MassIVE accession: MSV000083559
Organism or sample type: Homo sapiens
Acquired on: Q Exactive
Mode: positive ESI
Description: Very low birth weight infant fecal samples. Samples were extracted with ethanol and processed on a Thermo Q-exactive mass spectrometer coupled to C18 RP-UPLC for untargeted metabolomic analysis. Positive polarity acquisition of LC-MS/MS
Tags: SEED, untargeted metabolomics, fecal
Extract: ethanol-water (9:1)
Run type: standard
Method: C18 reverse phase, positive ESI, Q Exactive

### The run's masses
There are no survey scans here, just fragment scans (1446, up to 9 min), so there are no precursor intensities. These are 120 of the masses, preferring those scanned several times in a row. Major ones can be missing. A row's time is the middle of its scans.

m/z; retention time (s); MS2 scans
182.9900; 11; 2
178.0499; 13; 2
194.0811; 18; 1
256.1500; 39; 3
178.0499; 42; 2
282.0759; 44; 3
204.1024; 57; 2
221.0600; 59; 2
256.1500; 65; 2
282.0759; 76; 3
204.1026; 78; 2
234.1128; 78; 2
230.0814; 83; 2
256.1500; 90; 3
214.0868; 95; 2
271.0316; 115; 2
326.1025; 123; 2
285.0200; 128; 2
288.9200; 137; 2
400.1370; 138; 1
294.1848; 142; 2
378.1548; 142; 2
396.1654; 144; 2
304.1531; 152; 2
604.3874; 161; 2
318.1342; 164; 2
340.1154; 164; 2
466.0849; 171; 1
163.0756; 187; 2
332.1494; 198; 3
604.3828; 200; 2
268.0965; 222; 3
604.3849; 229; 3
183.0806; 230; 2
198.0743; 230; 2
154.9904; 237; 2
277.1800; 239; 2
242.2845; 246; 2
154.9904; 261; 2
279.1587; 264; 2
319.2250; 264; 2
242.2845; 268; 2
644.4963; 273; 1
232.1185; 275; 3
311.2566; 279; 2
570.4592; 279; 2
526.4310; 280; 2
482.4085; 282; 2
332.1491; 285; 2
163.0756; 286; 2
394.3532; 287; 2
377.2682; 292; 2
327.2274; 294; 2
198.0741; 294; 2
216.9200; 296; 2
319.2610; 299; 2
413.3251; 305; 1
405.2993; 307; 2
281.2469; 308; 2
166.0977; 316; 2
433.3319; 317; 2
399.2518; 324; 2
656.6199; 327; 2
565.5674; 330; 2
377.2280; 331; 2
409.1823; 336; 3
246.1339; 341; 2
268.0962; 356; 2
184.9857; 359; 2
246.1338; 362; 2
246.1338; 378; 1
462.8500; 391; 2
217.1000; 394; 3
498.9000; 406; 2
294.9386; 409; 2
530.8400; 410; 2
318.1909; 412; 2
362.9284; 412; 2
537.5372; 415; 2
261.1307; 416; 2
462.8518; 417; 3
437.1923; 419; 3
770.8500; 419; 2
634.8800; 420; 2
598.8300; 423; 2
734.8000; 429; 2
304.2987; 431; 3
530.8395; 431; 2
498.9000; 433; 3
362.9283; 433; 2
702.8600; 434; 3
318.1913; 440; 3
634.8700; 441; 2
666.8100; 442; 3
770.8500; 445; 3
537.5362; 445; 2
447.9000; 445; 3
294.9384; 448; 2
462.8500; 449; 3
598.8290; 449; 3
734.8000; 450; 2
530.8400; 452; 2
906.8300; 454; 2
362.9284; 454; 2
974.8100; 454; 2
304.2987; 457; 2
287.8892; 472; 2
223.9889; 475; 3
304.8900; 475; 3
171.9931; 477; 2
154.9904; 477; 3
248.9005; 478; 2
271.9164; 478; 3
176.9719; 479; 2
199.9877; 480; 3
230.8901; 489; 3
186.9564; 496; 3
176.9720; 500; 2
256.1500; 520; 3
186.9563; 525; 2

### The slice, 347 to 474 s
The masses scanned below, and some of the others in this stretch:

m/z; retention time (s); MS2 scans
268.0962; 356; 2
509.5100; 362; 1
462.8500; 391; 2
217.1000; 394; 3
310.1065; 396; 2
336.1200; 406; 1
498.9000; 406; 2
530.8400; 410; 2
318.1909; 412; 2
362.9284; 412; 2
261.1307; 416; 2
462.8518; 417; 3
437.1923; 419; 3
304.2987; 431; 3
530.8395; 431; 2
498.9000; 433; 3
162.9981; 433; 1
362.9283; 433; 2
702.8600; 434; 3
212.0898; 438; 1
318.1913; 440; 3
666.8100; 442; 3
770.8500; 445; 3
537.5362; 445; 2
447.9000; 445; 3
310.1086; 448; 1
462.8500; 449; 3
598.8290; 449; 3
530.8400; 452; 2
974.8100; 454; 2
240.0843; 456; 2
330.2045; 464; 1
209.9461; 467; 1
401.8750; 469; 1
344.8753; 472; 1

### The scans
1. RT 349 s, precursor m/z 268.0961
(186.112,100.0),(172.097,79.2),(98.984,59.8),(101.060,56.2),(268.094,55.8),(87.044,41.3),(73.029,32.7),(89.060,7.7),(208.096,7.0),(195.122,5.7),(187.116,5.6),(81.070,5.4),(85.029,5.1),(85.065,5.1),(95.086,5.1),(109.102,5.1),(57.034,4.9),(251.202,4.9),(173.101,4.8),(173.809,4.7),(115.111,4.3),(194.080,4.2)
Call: Low-mass fragments fit 109.102 C8H13+, 95.086 C7H11+, 89.060 C4H9O2+, 87.044 C4H7O2+, 85.065 C5H9O+, 85.029 C4H5O2+, 81.070 C6H9+, 73.029 C3H5O2+.

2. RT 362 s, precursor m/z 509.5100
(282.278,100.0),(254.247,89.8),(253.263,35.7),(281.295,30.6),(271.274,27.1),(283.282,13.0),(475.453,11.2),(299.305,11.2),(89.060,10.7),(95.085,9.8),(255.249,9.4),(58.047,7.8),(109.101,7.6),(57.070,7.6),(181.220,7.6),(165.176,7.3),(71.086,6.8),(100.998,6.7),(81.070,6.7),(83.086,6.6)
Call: Low-mass fragments fit 109.101 C8H13+, 95.085 C7H11+, 89.060 C4H9O2+, 83.086 C6H11+, 81.070 C6H9+, 71.086 C5H11+, 57.070 C4H9+.

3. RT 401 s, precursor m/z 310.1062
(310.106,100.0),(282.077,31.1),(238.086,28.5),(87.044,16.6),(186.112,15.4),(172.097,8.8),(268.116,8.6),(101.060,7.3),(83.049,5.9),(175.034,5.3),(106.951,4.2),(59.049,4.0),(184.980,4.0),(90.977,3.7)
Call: Tentative formulas, best first: C18H16NO4+ 0.57; C10H20N3O6S+ 0.09. Under C18H16NO4+: assigned product ions: 282.077 C16H12NO4+, 238.086 C15H12NO2+, 101.060 C5H9O2+, 87.044 C4H7O2+, 83.049 C5H7O+, 59.049 C3H7O+.

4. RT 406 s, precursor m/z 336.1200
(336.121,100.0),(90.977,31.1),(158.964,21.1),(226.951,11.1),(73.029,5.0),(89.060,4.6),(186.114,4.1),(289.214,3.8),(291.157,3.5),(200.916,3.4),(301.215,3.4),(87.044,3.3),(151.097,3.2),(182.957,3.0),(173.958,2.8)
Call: Composition C18H19NNaO4+; not identified further. Another ion of the same compound would help confirm this.

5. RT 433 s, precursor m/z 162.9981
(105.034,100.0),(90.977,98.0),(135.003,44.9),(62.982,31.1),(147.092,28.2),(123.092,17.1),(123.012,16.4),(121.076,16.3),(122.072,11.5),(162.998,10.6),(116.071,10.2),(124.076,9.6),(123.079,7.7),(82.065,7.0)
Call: Mass differences fit CO to 135.003.

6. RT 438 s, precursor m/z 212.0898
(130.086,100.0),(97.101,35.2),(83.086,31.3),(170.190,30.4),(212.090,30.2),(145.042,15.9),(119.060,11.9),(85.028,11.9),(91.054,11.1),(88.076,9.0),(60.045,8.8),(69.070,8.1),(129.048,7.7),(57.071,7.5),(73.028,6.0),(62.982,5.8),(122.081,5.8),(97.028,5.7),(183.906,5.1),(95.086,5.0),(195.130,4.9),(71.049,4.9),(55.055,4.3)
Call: Ion C8H15NNaO4+, likely [M+Na]+ of C8H15NO4; structure open. Another ion of the same compound would help confirm this. (p = 0.72).
Peaks:
  55.055: C4H7+
  57.071: C4H9+
  60.045: C2H6NO+
  69.070: C5H9+
  71.049: C4H7O+
  73.028: C3H5O2+
  83.086: C6H11+
  85.028: C4H5O2+
  88.076: C4H10NO+
  91.054: C7H7+
  95.086: C7H11+
  97.028: C5H5O2+
  97.101: C7H13+
  122.081: C4H12NO3+ (loss of C4H3NaO)
  130.086: C6H12NO2+ (loss of C2H3NaO2)
  212.090: C8H15NNaO4+ precursor

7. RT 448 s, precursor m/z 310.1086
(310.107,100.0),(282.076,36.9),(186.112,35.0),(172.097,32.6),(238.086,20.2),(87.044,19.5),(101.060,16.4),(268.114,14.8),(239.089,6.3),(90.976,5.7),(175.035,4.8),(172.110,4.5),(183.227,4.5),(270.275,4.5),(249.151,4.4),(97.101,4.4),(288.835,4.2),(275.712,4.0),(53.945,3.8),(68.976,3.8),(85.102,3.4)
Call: Low-mass fragments fit 97.101 C7H13+, 87.044 C4H7O2+, 85.102 C6H13+.

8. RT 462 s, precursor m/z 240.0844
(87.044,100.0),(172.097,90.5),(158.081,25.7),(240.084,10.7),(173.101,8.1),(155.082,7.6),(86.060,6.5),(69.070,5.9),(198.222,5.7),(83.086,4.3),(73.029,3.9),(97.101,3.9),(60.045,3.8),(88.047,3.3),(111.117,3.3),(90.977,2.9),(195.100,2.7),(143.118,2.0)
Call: Best ion formula, uncertain: C9H15NNaO5+. Another ion of the same compound would help confirm this. (p = 0.90).
Peaks:
  69.070: C5H9+
  83.086: C6H11+
  86.060: C4H8NO+
  87.044: C4H7O2+
  158.081: C7H12NO3+ (loss of C2H3NaO2)
  172.097: C8H14NO3+ (loss of CHNaO2)
  240.084: C9H15NNaO5+ precursor

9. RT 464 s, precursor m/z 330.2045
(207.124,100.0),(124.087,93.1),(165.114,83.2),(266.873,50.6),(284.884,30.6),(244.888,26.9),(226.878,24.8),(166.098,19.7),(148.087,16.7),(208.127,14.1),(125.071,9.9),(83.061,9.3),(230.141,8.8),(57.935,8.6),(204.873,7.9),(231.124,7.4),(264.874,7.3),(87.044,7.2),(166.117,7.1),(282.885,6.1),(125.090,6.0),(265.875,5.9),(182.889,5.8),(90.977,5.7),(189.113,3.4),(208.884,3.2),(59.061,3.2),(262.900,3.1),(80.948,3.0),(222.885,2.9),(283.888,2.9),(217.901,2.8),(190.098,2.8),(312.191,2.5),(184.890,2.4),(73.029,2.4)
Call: Low-mass fragments fit 87.044 C4H7O2+, 83.061 C4H7N2+.

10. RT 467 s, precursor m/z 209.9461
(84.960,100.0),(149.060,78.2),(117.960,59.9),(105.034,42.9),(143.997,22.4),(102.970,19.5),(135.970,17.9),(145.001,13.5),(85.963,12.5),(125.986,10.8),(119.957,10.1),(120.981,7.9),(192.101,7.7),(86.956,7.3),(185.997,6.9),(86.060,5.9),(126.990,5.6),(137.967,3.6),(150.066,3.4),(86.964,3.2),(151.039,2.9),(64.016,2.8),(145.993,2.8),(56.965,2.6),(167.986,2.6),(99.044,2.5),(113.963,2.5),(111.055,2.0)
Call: Likely inorganic or metal-containing ion. This scan alone may not settle the call. (p = 0.78)

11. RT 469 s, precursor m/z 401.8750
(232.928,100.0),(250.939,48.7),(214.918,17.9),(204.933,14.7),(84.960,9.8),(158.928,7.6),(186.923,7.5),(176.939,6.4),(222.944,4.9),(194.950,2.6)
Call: Likely inorganic or metal-containing ion. (p = 0.80)

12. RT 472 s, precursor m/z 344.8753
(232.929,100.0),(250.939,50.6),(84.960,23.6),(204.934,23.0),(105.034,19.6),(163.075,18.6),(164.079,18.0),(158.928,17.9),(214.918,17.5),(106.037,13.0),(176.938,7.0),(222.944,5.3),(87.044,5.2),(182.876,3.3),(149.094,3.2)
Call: Likely inorganic or metal-containing ion. (p = 0.80)

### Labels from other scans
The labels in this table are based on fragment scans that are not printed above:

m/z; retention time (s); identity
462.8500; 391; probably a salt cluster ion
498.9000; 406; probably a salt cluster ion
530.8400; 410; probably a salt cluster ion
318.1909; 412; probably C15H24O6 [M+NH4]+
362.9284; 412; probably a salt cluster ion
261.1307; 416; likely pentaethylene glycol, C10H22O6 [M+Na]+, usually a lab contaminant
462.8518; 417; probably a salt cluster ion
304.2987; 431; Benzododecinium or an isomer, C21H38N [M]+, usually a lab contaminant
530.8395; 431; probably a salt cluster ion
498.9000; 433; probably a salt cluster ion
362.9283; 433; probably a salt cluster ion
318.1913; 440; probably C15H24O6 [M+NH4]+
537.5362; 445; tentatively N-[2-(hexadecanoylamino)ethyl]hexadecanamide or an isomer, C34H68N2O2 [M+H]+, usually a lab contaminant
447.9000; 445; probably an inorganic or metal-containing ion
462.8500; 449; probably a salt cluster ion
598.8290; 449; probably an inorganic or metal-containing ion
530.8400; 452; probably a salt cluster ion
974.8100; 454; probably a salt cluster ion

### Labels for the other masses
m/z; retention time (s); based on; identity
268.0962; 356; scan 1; unlabelled
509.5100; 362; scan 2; unlabelled
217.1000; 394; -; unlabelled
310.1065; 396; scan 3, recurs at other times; unlabelled (perhaps background, or a peak's tail)
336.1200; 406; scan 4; probably C18H19NNaO4+
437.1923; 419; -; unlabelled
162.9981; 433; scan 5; unlabelled
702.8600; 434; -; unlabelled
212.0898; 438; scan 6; probably C8H15NO4 [M+Na]+
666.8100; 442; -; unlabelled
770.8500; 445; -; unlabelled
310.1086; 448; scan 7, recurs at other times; unlabelled (perhaps background, or a peak's tail)
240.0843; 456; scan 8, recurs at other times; tentatively C9H15NNaO5+ (perhaps background, or a peak's tail)
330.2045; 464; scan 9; unlabelled
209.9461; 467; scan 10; probably an inorganic or metal-containing ion
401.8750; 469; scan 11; probably an inorganic or metal-containing ion
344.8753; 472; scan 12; probably an inorganic or metal-containing ion